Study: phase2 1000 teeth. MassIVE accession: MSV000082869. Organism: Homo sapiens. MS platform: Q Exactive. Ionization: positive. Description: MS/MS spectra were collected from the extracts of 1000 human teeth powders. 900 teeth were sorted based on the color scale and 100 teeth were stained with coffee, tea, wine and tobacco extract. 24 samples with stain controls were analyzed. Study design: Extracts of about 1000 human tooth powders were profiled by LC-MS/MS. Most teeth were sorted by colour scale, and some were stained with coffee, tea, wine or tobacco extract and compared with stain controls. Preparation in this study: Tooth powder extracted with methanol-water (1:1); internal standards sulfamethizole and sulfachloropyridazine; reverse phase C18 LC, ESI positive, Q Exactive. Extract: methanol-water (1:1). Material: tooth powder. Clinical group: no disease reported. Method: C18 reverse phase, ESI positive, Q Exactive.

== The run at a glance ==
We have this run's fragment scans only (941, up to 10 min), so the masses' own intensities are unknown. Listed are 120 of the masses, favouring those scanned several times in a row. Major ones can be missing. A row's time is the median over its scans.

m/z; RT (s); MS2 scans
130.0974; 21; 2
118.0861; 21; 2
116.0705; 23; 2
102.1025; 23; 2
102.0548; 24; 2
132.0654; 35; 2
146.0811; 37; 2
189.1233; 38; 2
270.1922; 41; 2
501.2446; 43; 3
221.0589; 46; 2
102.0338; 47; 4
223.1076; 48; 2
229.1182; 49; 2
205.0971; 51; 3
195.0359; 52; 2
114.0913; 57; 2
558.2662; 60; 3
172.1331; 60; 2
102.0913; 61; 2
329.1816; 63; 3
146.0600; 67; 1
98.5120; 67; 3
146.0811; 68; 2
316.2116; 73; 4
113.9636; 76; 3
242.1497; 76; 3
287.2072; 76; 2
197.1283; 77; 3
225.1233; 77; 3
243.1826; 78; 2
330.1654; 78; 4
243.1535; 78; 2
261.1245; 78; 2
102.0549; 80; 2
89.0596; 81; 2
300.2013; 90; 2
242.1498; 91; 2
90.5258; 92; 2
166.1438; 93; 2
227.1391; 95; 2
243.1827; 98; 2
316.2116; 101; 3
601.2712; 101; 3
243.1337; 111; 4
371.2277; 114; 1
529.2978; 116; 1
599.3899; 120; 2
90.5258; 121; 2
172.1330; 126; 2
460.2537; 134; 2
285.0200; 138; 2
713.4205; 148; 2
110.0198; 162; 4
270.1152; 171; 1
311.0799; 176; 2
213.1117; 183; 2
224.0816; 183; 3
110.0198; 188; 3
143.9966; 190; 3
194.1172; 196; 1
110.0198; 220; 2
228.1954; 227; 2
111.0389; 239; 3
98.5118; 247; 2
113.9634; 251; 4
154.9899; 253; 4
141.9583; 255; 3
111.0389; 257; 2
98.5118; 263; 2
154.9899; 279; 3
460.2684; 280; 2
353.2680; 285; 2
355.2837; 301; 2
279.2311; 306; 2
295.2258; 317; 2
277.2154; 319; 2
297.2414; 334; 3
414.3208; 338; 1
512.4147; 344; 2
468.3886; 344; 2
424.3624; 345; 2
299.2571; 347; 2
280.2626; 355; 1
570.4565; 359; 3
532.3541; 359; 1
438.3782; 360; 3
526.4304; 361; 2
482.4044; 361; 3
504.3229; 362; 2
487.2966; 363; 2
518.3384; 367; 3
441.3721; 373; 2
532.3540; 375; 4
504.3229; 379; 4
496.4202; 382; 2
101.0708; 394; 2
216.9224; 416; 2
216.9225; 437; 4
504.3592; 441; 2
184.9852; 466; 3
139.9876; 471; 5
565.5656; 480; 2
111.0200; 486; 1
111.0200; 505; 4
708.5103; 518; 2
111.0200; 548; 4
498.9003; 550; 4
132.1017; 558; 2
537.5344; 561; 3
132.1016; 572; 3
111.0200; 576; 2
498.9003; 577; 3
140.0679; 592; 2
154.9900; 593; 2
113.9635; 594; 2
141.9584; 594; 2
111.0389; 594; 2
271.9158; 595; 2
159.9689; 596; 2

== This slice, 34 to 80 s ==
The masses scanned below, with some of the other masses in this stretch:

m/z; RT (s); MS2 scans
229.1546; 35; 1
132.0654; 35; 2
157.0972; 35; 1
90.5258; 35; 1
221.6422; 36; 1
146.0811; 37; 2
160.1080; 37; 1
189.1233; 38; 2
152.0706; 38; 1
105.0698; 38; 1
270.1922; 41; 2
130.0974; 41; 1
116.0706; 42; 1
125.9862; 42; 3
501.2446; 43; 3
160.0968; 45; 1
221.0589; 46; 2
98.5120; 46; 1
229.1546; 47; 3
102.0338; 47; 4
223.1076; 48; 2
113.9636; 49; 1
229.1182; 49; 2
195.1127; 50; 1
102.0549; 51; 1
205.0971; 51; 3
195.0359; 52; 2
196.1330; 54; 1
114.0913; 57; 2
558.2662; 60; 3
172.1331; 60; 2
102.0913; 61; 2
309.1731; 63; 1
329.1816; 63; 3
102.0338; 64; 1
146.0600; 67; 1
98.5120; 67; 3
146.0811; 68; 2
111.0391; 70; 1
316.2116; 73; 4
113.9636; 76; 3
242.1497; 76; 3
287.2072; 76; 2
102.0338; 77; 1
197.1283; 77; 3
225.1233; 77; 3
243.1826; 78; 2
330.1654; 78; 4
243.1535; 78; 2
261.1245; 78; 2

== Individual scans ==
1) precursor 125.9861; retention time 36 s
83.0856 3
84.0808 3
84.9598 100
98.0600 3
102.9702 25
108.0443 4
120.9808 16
Reads as calcium adduct ion (CaC3H4NO2+). Estimated probability 0.65.

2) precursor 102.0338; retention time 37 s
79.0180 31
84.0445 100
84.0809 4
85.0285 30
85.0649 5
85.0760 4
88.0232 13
Not annotated.

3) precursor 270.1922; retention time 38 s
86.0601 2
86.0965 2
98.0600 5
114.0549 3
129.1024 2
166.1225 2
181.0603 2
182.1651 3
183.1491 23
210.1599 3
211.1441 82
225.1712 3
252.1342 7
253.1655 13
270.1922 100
[M+H]+ of C12H23N5O2; a weak lead is cyclo(L-Leu-Arg), CC(C)CC1NC(=O)C(CCCNC(=N)N)NC1=O or something close to it. Estimated probability 0.51. Class: Carboxylic acids and derivatives.
Annotated peaks: 98.0600: C5H8NO+; 183.1491: C10H19N2O+ loss of C2H5N3O; 211.1441: C11H19N2O2+ loss of CH5N3; 253.1655: C12H21N4O2+ loss of NH3; 270.1922: C12H24N5O2+ precursor
Candidates for C12H23N5O2 [M+H]+, with the chance of each: cyclo(L-Leu-Arg), CC(C)CC1NC(=O)C(CCCNC(=N)N)NC1=O, p=0.42; CCC(C)C1NC(=O)C(CCCNC(=N)N)NC1=O (in silico), p=0.08; none of these, p=0.50

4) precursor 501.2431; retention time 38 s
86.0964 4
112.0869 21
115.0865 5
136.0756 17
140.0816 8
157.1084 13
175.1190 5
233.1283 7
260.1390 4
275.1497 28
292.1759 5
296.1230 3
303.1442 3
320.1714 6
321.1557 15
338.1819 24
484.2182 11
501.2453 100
Likely Arg-Tyr-Tyr, NC(N)=NCCCC(N)C(=O)NC(Cc1ccc(O)cc1)C(=O)NC(Cc1ccc(O)cc1)C(=O)O or a close isomer (C24H32N6O6, [M+H]+). Estimated probability 0.72. Class: Polypeptides.
Annotated peaks: 86.0964: C5H12N+; 112.0869: C5H10N3+; 115.0865: C5H11N2O+; 136.0756: C8H10NO+; 140.0816: C6H10N3O+; 157.1084: C6H13N4O+; 175.1190: C6H15N4O2+; 233.1283: C13H17N2O2+; 260.1390: C14H18N3O2+; 296.1230: C13H18N3O5+; 303.1442: C15H19N4O3+; 320.1714: C15H22N5O3+; 321.1557: C15H21N4O4+; 338.1819: C15H24N5O4+; 484.2182: C24H30N5O6+ loss of NH3; 501.2453: C24H33N6O6+ precursor

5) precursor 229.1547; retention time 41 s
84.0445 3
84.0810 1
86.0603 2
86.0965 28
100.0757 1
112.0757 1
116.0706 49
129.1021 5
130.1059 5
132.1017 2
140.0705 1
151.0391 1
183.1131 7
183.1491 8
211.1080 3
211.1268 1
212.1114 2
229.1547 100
Ion C11H21N2O3+, likely [M+H]+ of C11H20N2O3; structure open. Estimated probability 0.97. Class: Carboxylic acids and derivatives.
Annotated peaks: 84.0445: C4H6NO+; 86.0965: C5H12N+; 116.0706: C5H10NO2+; 129.1021: C6H13N2O+; 132.1017: C6H14NO2+ loss of C5H7NO; 183.1131: C9H15N2O2+ loss of C2H6O; 183.1491: C10H19N2O+ loss of CH2O2; 229.1547: C11H21N2O3+ precursor
Candidates for C11H20N2O3 [M+H]+, with the chance of each: Leucylproline, CC(C)CC(N)C(=O)N1CCCC1C(=O)O, p=0.05; Pro-ile, CCC(C)C(NC(=O)C1CCCN1)C(=O)O, p=0.04; H-Ile-Pro-OH, CCC(C)C(N)C(=O)N1CCCC1C(=O)O, p=0.04; none of these, p=0.87

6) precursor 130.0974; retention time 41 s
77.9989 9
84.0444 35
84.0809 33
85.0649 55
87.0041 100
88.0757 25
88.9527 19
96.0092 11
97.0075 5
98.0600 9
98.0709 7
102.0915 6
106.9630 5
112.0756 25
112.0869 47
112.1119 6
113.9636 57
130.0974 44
Ion C5H12N3O+, likely [M+H]+ of C5H11N3O; structure open.

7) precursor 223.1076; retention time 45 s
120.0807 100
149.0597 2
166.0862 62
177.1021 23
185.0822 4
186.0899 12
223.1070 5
[M+H]+ of Glycyl-L-phenylalanine (C11H14N2O3); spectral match. NCC(=O)NC(Cc1ccccc1)C(=O)O. Compound class: Carboxylic acids and derivatives.
Annotated peaks: 120.0807: C8H10N+ phenylalanine immonium; 149.0597: C9H9O2+ loss of C2H6N2O; 166.0862: C9H12NO2+ loss of C2H3NO; 177.1021: C10H13N2O+ loss of CH2O2; 223.1070: C11H15N2O3+ precursor

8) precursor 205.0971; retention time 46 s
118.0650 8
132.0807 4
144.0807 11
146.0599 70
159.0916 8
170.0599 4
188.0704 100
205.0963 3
C11H12N2O2, seen as [M+H]+. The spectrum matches Tryptophan, NC(Cc1c[nH]c2ccccc12)C(=O)O (MSI level 2). The isomer O=C(O)CNCc1c[nH]c2ccccc12 fits about as well. (Organoheterocyclic compounds > Indoles and derivatives).
Annotated peaks: 118.0650: C8H8N+ loss of C3H5NO2; 132.0807: C9H10N+ loss of C2H3NO2; 144.0807: C10H10N+ loss of CH3NO2; 146.0599: C9H8NO+ loss of C2H5NO; 159.0916: C10H11N2+ loss of CH2O2; 170.0599: C11H8NO+ loss of H2O + NH3; 188.0704: C11H10NO2+ loss of NH3; 205.0963: C11H13N2O2+ precursor

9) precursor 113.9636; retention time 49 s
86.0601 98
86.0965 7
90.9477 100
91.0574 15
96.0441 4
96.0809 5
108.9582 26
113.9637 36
Unknown.

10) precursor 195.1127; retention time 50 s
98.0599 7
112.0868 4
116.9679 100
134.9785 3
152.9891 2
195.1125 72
Best ion formula, uncertain: C10H15N2O2+. A better scan would help confirm this. Much of the strong signal is not assigned to this ion.

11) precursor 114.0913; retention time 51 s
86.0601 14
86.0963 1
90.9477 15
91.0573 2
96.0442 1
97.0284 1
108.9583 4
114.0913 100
Composition C6H12NO+; not identified further.

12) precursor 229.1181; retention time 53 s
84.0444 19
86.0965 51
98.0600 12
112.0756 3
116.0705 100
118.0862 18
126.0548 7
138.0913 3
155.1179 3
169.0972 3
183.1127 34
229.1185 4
Ion C10H17N2O4+, likely [M+H]+ of C10H16N2O4; structure open. Estimated probability 0.87. Class: Carboxylic acids and derivatives.
Annotated peaks: 84.0444: C4H6NO+; 86.0965: C5H12N+; 98.0600: C5H8NO+; 116.0705: C5H10NO2+; 118.0862: C5H12NO2+; 126.0548: C6H8NO2+; 183.1127: C9H15N2O2+ loss of CH2O2; 229.1185: C10H17N2O4+ precursor
Candidates for C10H16N2O4 [M+H]+, with the chance of each: Pyroglutamylvaline, CC(C)C(NC(=O)C1CCC(=O)N1)C(=O)O, p=0.23; Hydroxyprolyl-Proline, O=C(O)C1CCCN1C(=O)C1CC(O)CN1, p=0.03; CC(C)C(N)C(=O)N1C(=O)CCC1C(=O)O, p=0.03; none of these, p=0.71

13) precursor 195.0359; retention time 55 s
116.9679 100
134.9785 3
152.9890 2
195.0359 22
Likely inorganic or metal-containing ion. Estimated probability 0.80.

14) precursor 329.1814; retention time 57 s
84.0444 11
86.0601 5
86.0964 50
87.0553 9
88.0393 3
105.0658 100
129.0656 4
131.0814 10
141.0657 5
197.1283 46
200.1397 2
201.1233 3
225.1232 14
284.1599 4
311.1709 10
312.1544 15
Ion C14H25N4O5+, likely [M+H]+ of C14H24N4O5; structure open. Estimated probability 0.93.
Annotated peaks: 84.0444: C4H6NO+; 86.0601: C4H8NO+; 86.0964: C5H12N+; 87.0553: C3H7N2O+; 105.0658: C3H9N2O2+; 129.0656: C5H9N2O2+; 131.0814: C5H11N2O2+; 141.0657: C6H9N2O2+; 197.1283: C10H17N2O2+; 225.1232: C11H17N2O3+; 284.1599: C13H22N3O4+ loss of CH3NO; 311.1709: C14H23N4O4+ loss of H2O; 312.1544: C14H22N3O5+ loss of NH3
Candidates for C14H24N4O5 [M+H]+, with the chance of each: CC(C)CC(NC(=O)C1CCC(=O)N1)C(=O)NC(CO)C(N)=O (in silico), p=0.19; none of these, p=0.81

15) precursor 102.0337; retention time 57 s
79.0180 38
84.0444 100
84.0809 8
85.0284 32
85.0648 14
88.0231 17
Unassigned.

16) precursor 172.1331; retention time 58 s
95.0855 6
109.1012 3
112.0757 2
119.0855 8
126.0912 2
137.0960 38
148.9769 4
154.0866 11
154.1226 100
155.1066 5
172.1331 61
Neutral formula C9H17NO2 ([M+H]+); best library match gabapentin, SMILES NCC1(CC(=O)O)CCCCC1. Compound class: Carboxylic acids and derivatives.
Annotated peaks: 95.0855: C7H11+ loss of C2H7NO2; 109.1012: C8H13+ loss of CH5NO2; 119.0855: C9H11+ loss of 2 H2O + NH3; 137.0960: C9H13O+ loss of H2O + NH3; 154.1226: C9H16NO+ loss of H2O; 155.1066: C9H15O2+ loss of NH3; 172.1331: C9H18NO2+ precursor

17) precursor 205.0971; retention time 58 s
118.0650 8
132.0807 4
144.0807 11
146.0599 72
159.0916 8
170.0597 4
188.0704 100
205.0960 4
Putatively Tryptophan (C11H12N2O2, [M+H]+): NC(Cc1c[nH]c2ccccc12)C(=O)O The spectrum does not separate it from O=C(O)CNCc1c[nH]c2ccccc12. Class: Indoles and derivatives.
Annotated peaks: 118.0650: C8H8N+ loss of C3H5NO2; 132.0807: C9H10N+ loss of C2H3NO2; 144.0807: C10H10N+ loss of CH3NO2; 146.0599: C9H8NO+ loss of C2H5NO; 159.0916: C10H11N2+ loss of CH2O2; 170.0597: C11H8NO+ loss of H2O + NH3; 188.0704: C11H10NO2+ loss of NH3; 205.0960: C11H13N2O2+ precursor

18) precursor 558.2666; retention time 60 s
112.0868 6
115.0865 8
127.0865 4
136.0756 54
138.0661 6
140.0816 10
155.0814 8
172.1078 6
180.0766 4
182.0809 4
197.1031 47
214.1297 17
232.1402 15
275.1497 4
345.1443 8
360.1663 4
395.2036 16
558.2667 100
Ion C26H36N7O7+, likely [M+H]+ of C26H35N7O7; structure open. Estimated probability 1.00. Class: Polypeptides.
Annotated peaks: 112.0868: C5H10N3+; 115.0865: C5H11N2O+; 127.0865: C6H11N2O+; 136.0756: C8H10NO+; 138.0661: C6H8N3O+; 140.0816: C6H10N3O+; 155.0814: C7H11N2O2+; 172.1078: C7H14N3O2+; 180.0766: C8H10N3O2+; 182.0809: C9H12NO3+; 197.1031: C8H13N4O2+; 214.1297: C8H16N5O2+; 232.1402: C8H18N5O3+; 345.1443: C18H21N2O5+; 360.1663: C17H22N5O4+; 395.2036: C17H27N6O5+; 558.2667: C26H36N7O7+ precursor
Candidates for C26H35N7O7 [M+H]+, with the chance of each: N=C(N)NCCCC(NC(=O)CN)C(=O)NC(Cc1ccc(O)cc1)C(=O)NC(Cc1ccc(O)cc1)C(=O)O (in silico), p=0.13; none of these, p=0.87

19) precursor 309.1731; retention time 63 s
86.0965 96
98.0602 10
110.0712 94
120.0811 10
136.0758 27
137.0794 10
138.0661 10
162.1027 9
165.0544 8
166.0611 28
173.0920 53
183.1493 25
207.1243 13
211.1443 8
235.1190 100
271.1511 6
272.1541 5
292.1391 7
Low-mass fragments fit 138.0661 C6H8N3O+, 136.0758 C8H10NO+, 120.0811 C8H10N+, 110.0712 C5H8N3+, 98.0602 C5H8NO+, 86.0965 C5H12N+. Possible markers: 136.0758 (tyrosine immonium), 110.0712 (histidine immonium), 86.0965 (leucine or isoleucine immonium).

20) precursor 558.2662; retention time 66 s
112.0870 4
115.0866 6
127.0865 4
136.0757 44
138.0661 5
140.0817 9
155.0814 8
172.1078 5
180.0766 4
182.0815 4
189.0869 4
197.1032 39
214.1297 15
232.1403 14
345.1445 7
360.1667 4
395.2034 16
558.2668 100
Ion C26H36N7O7+, likely [M+H]+ of C26H35N7O7; structure open. Estimated probability 1.00. Class: Polypeptides.
Annotated peaks: 112.0870: C5H10N3+; 115.0866: C5H11N2O+; 127.0865: C6H11N2O+; 136.0757: C8H10NO+; 138.0661: C6H8N3O+; 140.0817: C6H10N3O+; 155.0814: C7H11N2O2+; 172.1078: C7H14N3O2+; 180.0766: C8H10N3O2+; 182.0815: C9H12NO3+; 189.0869: C7H13N2O4+; 197.1032: C8H13N4O2+; 214.1297: C8H16N5O2+; 232.1403: C8H18N5O3+; 345.1445: C18H21N2O5+; 360.1667: C17H22N5O4+; 395.2034: C17H27N6O5+; 558.2668: C26H36N7O7+ precursor
Candidates for C26H35N7O7 [M+H]+, with the chance of each: N=C(N)NCCCC(NC(=O)CN)C(=O)NC(Cc1ccc(O)cc1)C(=O)NC(Cc1ccc(O)cc1)C(=O)O (in silico), p=0.13; none of these, p=0.87

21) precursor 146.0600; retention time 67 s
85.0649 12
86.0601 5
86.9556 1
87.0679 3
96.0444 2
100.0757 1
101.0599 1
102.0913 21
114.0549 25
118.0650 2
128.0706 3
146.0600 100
Best ion formula, uncertain: C9H8NO+.

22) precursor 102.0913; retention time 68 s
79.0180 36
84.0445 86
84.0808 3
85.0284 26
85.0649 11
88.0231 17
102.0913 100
Composition C5H12NO+; not identified further.

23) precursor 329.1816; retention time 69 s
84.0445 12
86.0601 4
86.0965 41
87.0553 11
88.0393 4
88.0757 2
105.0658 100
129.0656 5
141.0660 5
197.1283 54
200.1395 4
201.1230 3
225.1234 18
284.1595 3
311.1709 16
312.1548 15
Ion C14H25N4O5+, likely [M+H]+ of C14H24N4O5; structure open. Estimated probability 0.93.
Annotated peaks: 84.0445: C4H6NO+; 86.0965: C5H12N+; 87.0553: C3H7N2O+; 105.0658: C3H9N2O2+; 129.0656: C5H9N2O2+; 141.0660: C6H9N2O2+; 197.1283: C10H17N2O2+; 200.1395: C9H18N3O2+; 225.1234: C11H17N2O3+; 311.1709: C14H23N4O4+ loss of H2O; 312.1548: C14H22N3O5+ loss of NH3
Candidates for C14H24N4O5 [M+H]+, with the chance of each: CC(C)CC(NC(=O)C1CCC(=O)N1)C(=O)NC(CO)C(N)=O (in silico), p=0.19; none of these, p=0.81

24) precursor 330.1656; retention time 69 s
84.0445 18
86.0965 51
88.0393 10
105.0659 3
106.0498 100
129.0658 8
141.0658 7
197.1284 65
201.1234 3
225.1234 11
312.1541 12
Composition C14H24N3O6+; not identified further. Estimated probability 1.00. Class: Carboxylic acids and derivatives.
Annotated peaks: 84.0445: C4H6NO+; 86.0965: C5H12N+; 88.0393: C3H6NO2+; 106.0498: C3H8NO3+; 129.0658: C5H9N2O2+; 141.0658: C6H9N2O2+; 197.1284: C10H17N2O2+; 225.1234: C11H17N2O3+; 312.1541: C14H22N3O5+ loss of H2O
Candidates, with the chance of each: Glu-Leu-Ser, CC(C)CC(NC(=O)C(N)CCC(=O)O)C(=O)NC(CO)C(=O)O as [M+H-H2O]+, p=0.12; CC(C)CC(NC(=O)C1CCC(=O)N1)C(=O)NC(CO)C(=O)O as [M+H]+ (in silico), p=0.07; Glu-Ile-Ser, CCC(C)C(NC(=O)C(N)CCC(=O)O)C(=O)NC(CO)C(=O)O as [M+H-H2O]+, p=0.04; none of these, p=0.77

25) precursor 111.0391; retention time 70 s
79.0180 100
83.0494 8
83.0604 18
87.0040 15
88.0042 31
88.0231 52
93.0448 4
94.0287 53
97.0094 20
Not annotated.

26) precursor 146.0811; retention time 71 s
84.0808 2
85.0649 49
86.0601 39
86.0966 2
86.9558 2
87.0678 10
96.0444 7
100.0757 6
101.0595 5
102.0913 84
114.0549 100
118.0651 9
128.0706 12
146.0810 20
Ion C6H12NO3+, likely [M+H]+ of C6H11NO3; structure open. Estimated probability 0.91.
Annotated peaks: 85.0649: C5H9O+ loss of CH3NO2; 86.0601: C4H8NO+ loss of C2H4O2; 96.0444: C5H6NO+; 100.0757: C5H10NO+ loss of CH2O2; 101.0595: C5H9O2+ loss of CH3NO; 102.0913: C5H12NO+ loss of CO2; 114.0549: C5H8NO2+ loss of CH4O; 128.0706: C6H10NO2+ loss of H2O; 146.0810: C6H12NO3+ precursor

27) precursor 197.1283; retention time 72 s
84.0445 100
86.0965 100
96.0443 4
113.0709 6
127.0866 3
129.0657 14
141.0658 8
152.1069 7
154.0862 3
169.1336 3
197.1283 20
Composition C10H17N2O2+; not identified further. Estimated probability 0.93. Class: Carboxylic acids and derivatives.
Annotated peaks: 84.0445: C4H6NO+; 86.0965: C5H12N+; 113.0709: C5H9N2O+ loss of C5H8O; 129.0657: C5H9N2O2+ loss of C5H8; 141.0658: C6H9N2O2+ loss of C4H8; 152.1069: C9H14NO+ loss of CH3NO; 197.1283: C10H17N2O2+ precursor

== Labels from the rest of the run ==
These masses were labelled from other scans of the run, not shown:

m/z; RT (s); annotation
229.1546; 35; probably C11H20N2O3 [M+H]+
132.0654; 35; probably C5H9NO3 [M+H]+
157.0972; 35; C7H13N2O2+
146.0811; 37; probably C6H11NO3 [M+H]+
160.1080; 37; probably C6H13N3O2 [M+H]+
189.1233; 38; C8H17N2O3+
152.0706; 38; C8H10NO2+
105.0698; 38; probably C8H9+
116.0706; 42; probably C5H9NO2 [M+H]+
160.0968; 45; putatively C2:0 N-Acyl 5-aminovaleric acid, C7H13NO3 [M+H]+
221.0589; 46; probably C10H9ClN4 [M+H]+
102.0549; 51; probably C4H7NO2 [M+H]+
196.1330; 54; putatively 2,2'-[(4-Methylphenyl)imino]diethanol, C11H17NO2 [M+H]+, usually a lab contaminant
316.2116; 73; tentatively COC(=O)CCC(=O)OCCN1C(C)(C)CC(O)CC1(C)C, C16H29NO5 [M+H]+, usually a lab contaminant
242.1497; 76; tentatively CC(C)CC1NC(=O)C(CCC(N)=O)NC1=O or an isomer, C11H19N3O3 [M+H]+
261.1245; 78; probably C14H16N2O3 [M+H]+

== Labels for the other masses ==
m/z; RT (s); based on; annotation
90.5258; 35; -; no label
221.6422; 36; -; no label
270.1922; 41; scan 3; tentatively cyclo(L-Leu-Arg) or an isomer, C12H23N5O2 [M+H]+
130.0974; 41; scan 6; probably C5H11N3O [M+H]+
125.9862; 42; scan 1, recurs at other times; probably a calcium adduct ion (perhaps background, or a peak's tail)
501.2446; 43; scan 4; likely Arg-Tyr-Tyr or an isomer, C24H32N6O6 [M+H]+
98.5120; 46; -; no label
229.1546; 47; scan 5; probably C11H20N2O3 [M+H]+
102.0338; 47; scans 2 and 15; no label
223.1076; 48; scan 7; putatively Glycyl-L-phenylalanine, C11H14N2O3 [M+H]+
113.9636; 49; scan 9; no label
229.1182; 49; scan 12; probably C10H16N2O4 [M+H]+
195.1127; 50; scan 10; tentatively C10H15N2O2+ (the spectrum may be mixed)
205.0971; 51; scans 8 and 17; putatively Tryptophan or an isomer, C11H12N2O2 [M+H]+
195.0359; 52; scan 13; probably an inorganic or metal-containing ion
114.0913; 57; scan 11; probably C6H12NO+
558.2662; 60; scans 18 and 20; probably C26H35N7O7 [M+H]+
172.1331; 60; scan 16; putatively gabapentin, C9H17NO2 [M+H]+
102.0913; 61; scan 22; probably C5H12NO+
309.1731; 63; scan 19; no label
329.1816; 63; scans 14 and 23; probably C14H24N4O5 [M+H]+
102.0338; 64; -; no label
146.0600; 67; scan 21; tentatively C9H8NO+
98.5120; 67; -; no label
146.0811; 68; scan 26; probably C6H11NO3 [M+H]+
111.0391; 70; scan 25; no label
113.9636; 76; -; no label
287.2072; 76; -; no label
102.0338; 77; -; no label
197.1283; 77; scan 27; C10H17N2O2+
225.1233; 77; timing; probably [M+H-NH3]+ of the molecule that gives 242.1497 (tentatively CC(C)CC1NC(=O)C(CCC(N)=O)NC1=O or an isomer)
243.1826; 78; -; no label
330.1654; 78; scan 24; C14H24N3O6+
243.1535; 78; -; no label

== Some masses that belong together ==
- At 76 s, 2 masses probably come from one molecule, tentatively CC(C)CC1NC(=O)C(CCC(N)=O)NC1=O or an isomer (C11H19N3O3): 242.1497 [M+H]+ and 225.1233 [M+H-NH3]+.